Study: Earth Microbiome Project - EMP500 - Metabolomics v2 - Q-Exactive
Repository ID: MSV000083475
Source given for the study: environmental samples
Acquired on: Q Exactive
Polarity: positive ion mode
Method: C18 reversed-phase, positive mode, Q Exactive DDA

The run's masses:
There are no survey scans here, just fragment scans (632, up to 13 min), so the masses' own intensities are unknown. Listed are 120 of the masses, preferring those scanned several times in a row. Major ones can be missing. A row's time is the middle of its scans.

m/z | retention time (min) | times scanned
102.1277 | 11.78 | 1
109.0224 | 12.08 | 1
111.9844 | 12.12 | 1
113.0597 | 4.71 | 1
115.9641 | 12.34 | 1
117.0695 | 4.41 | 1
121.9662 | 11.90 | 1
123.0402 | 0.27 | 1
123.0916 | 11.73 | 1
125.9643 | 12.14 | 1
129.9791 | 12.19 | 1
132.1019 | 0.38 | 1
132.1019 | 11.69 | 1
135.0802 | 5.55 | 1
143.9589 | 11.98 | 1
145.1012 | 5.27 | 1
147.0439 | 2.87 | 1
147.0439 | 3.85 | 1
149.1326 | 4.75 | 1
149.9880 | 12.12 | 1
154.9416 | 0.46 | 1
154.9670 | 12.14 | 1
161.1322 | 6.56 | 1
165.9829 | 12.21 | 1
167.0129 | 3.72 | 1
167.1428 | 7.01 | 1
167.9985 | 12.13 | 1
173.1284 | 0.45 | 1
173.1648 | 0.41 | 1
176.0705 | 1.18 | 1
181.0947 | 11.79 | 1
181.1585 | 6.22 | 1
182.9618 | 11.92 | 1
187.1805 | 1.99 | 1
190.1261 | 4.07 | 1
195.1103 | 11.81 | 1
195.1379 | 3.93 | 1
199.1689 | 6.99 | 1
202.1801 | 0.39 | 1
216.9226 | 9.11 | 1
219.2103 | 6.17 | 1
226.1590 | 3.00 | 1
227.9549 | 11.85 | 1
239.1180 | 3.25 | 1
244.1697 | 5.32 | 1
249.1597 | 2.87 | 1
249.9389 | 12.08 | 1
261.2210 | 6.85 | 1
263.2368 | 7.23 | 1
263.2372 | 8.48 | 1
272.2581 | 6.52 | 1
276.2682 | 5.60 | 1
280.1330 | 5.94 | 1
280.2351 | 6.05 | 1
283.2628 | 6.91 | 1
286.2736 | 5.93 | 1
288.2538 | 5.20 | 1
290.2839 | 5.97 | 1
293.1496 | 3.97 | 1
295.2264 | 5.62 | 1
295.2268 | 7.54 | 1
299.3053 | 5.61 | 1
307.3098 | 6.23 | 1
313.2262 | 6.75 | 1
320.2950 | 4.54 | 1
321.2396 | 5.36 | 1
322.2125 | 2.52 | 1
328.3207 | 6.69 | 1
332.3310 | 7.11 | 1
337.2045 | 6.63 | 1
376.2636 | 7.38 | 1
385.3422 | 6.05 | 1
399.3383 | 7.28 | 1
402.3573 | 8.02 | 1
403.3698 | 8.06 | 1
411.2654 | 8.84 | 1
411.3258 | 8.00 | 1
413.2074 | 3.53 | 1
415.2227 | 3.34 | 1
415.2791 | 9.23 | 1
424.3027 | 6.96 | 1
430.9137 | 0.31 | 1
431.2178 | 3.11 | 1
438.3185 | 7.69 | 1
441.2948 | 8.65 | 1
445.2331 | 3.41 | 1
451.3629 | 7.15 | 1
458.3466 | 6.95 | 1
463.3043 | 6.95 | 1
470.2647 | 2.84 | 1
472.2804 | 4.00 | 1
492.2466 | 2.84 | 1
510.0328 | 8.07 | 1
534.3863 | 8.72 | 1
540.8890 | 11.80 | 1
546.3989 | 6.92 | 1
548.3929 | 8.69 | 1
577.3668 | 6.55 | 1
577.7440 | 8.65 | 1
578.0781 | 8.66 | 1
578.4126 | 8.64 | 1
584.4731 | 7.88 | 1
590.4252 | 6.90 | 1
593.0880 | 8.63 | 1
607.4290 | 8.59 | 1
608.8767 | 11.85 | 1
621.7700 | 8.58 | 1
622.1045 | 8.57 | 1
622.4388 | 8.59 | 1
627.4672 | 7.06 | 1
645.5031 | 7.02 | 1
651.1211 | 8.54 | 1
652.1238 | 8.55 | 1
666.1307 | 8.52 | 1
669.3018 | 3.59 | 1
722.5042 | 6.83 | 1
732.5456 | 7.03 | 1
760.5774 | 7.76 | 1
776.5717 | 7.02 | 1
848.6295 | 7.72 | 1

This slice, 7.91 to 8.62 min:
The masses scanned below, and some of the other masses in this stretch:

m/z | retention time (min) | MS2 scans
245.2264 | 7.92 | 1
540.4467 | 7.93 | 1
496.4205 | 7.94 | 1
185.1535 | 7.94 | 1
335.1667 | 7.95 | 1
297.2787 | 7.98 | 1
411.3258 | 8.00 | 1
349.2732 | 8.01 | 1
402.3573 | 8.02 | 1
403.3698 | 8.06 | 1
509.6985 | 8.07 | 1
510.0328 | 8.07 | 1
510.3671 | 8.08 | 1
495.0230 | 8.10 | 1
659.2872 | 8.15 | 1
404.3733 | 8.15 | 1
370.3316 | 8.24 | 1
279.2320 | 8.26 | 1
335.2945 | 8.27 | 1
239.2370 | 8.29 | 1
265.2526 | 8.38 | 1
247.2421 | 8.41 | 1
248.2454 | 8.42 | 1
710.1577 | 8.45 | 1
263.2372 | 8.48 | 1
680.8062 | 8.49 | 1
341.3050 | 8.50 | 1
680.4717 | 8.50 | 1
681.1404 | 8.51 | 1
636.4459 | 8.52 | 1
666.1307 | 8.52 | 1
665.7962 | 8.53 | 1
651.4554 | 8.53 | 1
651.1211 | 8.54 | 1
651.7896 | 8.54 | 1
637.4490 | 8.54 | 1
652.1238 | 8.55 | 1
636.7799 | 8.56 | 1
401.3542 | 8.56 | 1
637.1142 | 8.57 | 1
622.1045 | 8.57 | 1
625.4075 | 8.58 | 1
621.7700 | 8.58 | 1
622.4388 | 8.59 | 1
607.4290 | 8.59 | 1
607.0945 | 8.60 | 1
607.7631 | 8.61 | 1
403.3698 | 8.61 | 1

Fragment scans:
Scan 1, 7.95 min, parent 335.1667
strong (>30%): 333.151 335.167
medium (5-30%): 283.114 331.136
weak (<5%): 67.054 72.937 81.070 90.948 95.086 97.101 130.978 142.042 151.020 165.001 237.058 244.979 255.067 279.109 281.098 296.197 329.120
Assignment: Fragments with one fitting formula: 97.101 C7H13+, 81.070 C6H9+, 67.054 C5H7+.

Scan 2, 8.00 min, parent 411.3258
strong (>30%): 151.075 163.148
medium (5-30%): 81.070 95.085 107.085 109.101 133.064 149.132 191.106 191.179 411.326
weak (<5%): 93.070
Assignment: C28H43O2+; most likely C28H42O2 as [M+H]+. No structure assigned. Confidence 0.78.
Ranked candidates for C28H42O2 [M+H]+:
- 0.28 beta-Tocotrienol, CC(C)=CCCC(C)=CCCC(C)=CCCC1(C)CCc2c(C)c(O)cc(C)c2O1
- 0.11 gamma-Tocotrienol, CC(C)=CCCC(C)=CCCC(C)=CCCC1(C)CCc2cc(O)c(C)c(C)c2O1
- 0.06 CC(C)=CCCC(C)=CCCC(C)=CCCC1(C)CCc2c(cc(C)c(O)c2C)O1
- 0.05 CC(C)=CCCC(C)=CCCC(C)=CCCC1(C)CCc2cc(C)c(C)c(O)c2O1
- 0.03 2,3-dimethyl-6-geranylgeranyl-1,4-benzoquinol, CC(C)=CCCC(C)=CCCC(C)=CCCC(C)=CCc1cc(O)c(C)c(C)c1O
- 0.47 other

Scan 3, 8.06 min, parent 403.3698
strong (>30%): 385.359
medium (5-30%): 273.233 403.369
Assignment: Mass differences fit H2O to 385.359. C24H52O2P+; most likely C24H51O2P as [M+H]+. No structure assigned. Confidence 0.75.

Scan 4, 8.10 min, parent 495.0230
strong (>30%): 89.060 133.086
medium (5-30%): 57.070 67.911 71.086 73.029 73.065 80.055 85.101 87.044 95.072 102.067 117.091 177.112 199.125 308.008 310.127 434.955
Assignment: Fragments with one fitting formula: 133.086 C6H13O3+, 89.060 C4H9O2+, 87.044 C4H7O2+, 73.029 C3H5O2+, 57.070 C4H9+. Possible markers: 133.086 (polyethylene glycol unit), 89.060 (polyethylene glycol unit).

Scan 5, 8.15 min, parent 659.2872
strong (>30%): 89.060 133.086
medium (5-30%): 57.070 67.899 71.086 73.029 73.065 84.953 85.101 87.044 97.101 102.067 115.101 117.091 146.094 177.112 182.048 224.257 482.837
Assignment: Tentatively CC(C)(C)c1ccc(OP2(=O)OCC3(CO2)COP(=O)(Oc2ccc(C(C)(C)C)cc2C(C)(C)C)OC3)c(C(C)(C)C)c1 (C33H50O8P2, [M+Na]+). Another ion of the same compound would help confirm this. Confidence 0.59.

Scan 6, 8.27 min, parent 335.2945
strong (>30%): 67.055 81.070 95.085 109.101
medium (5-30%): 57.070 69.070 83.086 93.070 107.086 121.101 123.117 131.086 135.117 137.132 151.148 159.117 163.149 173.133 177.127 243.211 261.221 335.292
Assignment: The ion is C22H39O2+. Confidence 1.00.

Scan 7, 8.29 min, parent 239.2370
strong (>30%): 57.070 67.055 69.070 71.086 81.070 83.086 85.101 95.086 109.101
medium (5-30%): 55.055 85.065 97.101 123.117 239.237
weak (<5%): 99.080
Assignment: The ion is C16H31O+. Confidence 1.00. Class: Fatty Acyls.

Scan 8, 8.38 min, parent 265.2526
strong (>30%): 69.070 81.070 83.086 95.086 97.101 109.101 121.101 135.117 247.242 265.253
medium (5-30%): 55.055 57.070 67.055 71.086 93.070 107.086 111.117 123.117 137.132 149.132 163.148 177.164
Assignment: The ion is C18H33O+. Confidence 1.00. Class: Fatty Acyls.

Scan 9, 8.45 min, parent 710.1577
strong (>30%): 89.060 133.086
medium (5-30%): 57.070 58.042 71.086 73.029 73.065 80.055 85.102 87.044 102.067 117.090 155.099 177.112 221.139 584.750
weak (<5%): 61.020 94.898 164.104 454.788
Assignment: Fragments with one fitting formula: 133.086 C6H13O3+, 89.060 C4H9O2+, 87.044 C4H7O2+, 73.029 C3H5O2+, 57.070 C4H9+. Possible markers: 133.086 (polyethylene glycol unit), 89.060 (polyethylene glycol unit).

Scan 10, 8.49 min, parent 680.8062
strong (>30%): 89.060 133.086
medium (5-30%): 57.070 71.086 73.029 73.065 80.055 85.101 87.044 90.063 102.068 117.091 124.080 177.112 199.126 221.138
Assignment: Fragments with one fitting formula: 133.086 C6H13O3+, 89.060 C4H9O2+, 87.044 C4H7O2+, 73.029 C3H5O2+, 57.070 C4H9+. Possible markers: 133.086 (polyethylene glycol unit), 89.060 (polyethylene glycol unit).

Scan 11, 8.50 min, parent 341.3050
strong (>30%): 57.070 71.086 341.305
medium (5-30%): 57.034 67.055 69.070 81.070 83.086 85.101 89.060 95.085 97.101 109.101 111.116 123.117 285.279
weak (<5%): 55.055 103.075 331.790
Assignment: The ion is C21H41O3+. Confidence 1.00. Class: Glycerolipids.

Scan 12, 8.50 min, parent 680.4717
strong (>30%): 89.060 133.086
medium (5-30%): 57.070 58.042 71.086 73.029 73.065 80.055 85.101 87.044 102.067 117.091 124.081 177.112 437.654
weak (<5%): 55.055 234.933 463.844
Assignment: Fragments with one fitting formula: 133.086 C6H13O3+, 89.060 C4H9O2+, 87.044 C4H7O2+, 73.029 C3H5O2+, 71.086 C5H11+. Possible markers: 133.086 (polyethylene glycol unit), 89.060 (polyethylene glycol unit). Formula candidates: C38H66NO9+, score 0.38.

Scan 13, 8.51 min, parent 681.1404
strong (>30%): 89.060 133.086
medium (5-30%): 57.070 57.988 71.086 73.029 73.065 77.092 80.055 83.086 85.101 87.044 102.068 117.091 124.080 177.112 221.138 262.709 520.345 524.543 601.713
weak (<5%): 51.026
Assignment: Fragments with one fitting formula: 133.086 C6H13O3+, 89.060 C4H9O2+, 87.044 C4H7O2+, 73.029 C3H5O2+, 71.086 C5H11+. Possible markers: 133.086 (polyethylene glycol unit), 89.060 (polyethylene glycol unit).

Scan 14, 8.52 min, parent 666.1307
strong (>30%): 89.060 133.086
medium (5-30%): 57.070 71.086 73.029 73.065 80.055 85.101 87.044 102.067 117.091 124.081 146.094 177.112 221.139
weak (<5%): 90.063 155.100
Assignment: Fragments with one fitting formula: 133.086 C6H13O3+, 89.060 C4H9O2+, 87.044 C4H7O2+, 73.029 C3H5O2+, 71.086 C5H11+. Possible markers: 133.086 (polyethylene glycol unit), 89.060 (polyethylene glycol unit). Formula candidates: C28H28NO18+, score 0.71.

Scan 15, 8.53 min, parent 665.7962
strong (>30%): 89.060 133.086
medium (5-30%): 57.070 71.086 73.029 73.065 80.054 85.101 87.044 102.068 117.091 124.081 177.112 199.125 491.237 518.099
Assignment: Fragments with one fitting formula: 133.086 C6H13O3+, 89.060 C4H9O2+, 87.044 C4H7O2+, 71.086 C5H11+, 57.070 C4H9+. Possible markers: 133.086 (polyethylene glycol unit), 89.060 (polyethylene glycol unit).

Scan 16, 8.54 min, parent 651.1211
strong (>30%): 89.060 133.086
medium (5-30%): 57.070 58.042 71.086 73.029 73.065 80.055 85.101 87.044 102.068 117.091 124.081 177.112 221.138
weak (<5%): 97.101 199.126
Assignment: Fragments with one fitting formula: 133.086 C6H13O3+, 89.060 C4H9O2+, 87.044 C4H7O2+, 73.029 C3H5O2+, 57.070 C4H9+. Possible markers: 133.086 (polyethylene glycol unit), 89.060 (polyethylene glycol unit). Formula candidates: C28H27O18+, score 0.43.

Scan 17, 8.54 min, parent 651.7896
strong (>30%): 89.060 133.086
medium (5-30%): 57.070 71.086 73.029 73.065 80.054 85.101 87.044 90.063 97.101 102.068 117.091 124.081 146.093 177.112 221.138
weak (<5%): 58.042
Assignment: Fragments with one fitting formula: 133.086 C6H13O3+, 89.060 C4H9O2+, 87.044 C4H7O2+, 71.086 C5H11+, 57.070 C4H9+. Possible markers: 133.086 (polyethylene glycol unit), 89.060 (polyethylene glycol unit).

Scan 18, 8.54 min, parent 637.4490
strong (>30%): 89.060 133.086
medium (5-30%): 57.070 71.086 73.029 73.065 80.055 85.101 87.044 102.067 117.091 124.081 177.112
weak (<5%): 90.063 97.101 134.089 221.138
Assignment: Fragments with one fitting formula: 133.086 C6H13O3+, 89.060 C4H9O2+, 73.029 C3H5O2+, 71.086 C5H11+, 57.070 C4H9+. Possible markers: 133.086 (polyethylene glycol unit), 89.060 (polyethylene glycol unit).

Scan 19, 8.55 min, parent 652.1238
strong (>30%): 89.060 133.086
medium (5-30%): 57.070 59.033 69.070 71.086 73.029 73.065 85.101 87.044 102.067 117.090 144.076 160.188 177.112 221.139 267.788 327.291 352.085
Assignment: Fragments with one fitting formula: 133.086 C6H13O3+, 89.060 C4H9O2+, 87.044 C4H7O2+, 71.086 C5H11+, 57.070 C4H9+. Possible markers: 133.086 (polyethylene glycol unit), 89.060 (polyethylene glycol unit).

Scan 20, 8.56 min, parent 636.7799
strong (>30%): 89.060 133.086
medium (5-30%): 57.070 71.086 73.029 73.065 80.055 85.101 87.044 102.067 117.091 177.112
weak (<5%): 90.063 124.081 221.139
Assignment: Fragments with one fitting formula: 133.086 C6H13O3+, 89.060 C4H9O2+, 87.044 C4H7O2+, 73.029 C3H5O2+, 57.070 C4H9+. Possible markers: 133.086 (polyethylene glycol unit), 89.060 (polyethylene glycol unit).

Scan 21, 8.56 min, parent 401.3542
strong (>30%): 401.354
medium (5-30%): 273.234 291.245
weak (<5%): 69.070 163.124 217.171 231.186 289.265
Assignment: Fragments with one fitting formula: 69.070 C5H9+. Formula candidates: C24H50O2P+, score 0.19.

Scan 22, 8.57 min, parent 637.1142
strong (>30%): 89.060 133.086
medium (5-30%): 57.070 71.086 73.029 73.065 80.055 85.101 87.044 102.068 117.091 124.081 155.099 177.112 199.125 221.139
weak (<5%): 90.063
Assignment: Fragments with one fitting formula: 133.086 C6H13O3+, 89.060 C4H9O2+, 87.044 C4H7O2+, 73.029 C3H5O2+, 57.070 C4H9+. Possible markers: 133.086 (polyethylene glycol unit), 89.060 (polyethylene glycol unit).

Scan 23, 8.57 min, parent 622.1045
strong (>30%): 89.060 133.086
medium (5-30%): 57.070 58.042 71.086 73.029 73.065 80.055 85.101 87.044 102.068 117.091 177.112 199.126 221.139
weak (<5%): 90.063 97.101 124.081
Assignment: Fragments with one fitting formula: 133.086 C6H13O3+, 89.060 C4H9O2+, 87.044 C4H7O2+, 73.029 C3H5O2+, 71.086 C5H11+. Possible markers: 133.086 (polyethylene glycol unit), 89.060 (polyethylene glycol unit).

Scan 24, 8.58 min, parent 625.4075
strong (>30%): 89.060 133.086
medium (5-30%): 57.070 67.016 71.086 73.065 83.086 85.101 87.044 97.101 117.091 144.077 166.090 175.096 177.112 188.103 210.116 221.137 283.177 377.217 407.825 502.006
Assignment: Fragments with one fitting formula: 133.086 C6H13O3+, 89.060 C4H9O2+, 85.101 C6H13+, 71.086 C5H11+, 57.070 C4H9+. Possible markers: 133.086 (polyethylene glycol unit), 89.060 (polyethylene glycol unit).

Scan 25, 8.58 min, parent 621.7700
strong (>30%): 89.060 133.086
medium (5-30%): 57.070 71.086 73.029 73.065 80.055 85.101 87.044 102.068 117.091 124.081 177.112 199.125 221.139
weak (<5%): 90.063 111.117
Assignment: Fragments with one fitting formula: 133.086 C6H13O3+, 89.060 C4H9O2+, 87.044 C4H7O2+, 71.086 C5H11+, 57.070 C4H9+. Possible markers: 133.086 (polyethylene glycol unit), 89.060 (polyethylene glycol unit).

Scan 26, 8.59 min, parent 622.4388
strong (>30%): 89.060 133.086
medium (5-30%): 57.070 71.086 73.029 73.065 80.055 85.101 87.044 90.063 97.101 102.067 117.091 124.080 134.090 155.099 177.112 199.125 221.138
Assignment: Fragments with one fitting formula: 133.086 C6H13O3+, 89.060 C4H9O2+, 87.044 C4H7O2+, 71.086 C5H11+, 57.070 C4H9+. Possible markers: 133.086 (polyethylene glycol unit), 89.060 (polyethylene glycol unit).

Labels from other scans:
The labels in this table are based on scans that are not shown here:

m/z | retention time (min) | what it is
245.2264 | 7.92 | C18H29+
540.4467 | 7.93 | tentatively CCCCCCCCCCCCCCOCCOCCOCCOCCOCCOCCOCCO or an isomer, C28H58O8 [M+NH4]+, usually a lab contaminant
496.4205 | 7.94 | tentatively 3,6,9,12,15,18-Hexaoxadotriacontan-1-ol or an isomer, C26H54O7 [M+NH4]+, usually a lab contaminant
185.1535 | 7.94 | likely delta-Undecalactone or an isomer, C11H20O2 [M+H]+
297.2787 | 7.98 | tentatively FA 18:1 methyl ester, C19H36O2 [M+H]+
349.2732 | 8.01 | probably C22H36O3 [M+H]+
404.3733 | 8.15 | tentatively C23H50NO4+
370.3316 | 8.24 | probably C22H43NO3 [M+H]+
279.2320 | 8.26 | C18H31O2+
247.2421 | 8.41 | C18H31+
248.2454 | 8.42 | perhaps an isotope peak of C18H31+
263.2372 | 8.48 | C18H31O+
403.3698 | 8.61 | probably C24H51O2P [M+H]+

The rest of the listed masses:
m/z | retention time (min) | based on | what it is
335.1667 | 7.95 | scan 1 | not assigned
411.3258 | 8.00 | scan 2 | probably C28H42O2 [M+H]+
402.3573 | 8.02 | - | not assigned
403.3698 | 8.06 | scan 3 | probably C24H51O2P [M+H]+
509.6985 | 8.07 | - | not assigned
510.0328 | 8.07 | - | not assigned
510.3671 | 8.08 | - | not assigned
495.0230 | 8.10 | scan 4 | not assigned
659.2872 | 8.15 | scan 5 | tentatively CC(C)(C)c1ccc(OP2(=O)OCC3(CO2)COP(=O)(Oc2ccc(C(C)(C)C)cc2C(C)(C)C)OC3)c(C(C)(C)C)c1, C33H50O8P2 [M+Na]+, usually a lab contaminant
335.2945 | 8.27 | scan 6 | C22H39O2+
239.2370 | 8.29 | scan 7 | C16H31O+
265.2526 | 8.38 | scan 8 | C18H33O+
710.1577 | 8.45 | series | probably a PEG-type polymer or detergent, one of a series with steps of C2H4O
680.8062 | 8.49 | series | probably a PEG-type polymer or detergent, one of a series with steps of C2H4O
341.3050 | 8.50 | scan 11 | C21H41O3+
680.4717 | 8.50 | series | probably a PEG-type polymer or detergent, one of a series with steps of C2H4O
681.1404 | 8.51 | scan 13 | not assigned
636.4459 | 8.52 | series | probably a PEG-type polymer or detergent, one of a series with steps of C2H4O
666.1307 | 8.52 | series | probably a PEG-type polymer or detergent, one of a series with steps of C2H4O
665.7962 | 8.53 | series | probably a PEG-type polymer or detergent, one of a series with steps of C2H4O
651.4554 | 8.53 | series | probably a PEG-type polymer or detergent, one of a series with steps of C2H4O
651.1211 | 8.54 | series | probably a PEG-type polymer or detergent, one of a series with steps of C2H4O
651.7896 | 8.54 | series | probably a PEG-type polymer or detergent, one of a series with steps of C2H4O
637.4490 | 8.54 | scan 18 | not assigned
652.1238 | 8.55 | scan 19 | not assigned
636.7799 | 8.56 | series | probably a PEG-type polymer or detergent, one of a series with steps of C2H4O
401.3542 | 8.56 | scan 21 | not assigned
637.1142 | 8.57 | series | probably a PEG-type polymer or detergent, one of a series with steps of C2H4O
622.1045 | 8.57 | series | probably a PEG-type polymer or detergent, one of a series with steps of C2H4O
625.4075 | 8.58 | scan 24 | not assigned
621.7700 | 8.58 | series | probably a PEG-type polymer or detergent, one of a series with steps of C2H4O
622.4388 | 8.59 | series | probably a PEG-type polymer or detergent, one of a series with steps of C2H4O
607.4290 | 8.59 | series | probably a PEG-type polymer or detergent, one of a series with steps of C2H4O
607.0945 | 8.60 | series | probably a PEG-type polymer or detergent, one of a series with steps of C2H4O
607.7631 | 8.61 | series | probably a PEG-type polymer or detergent, one of a series with steps of C2H4O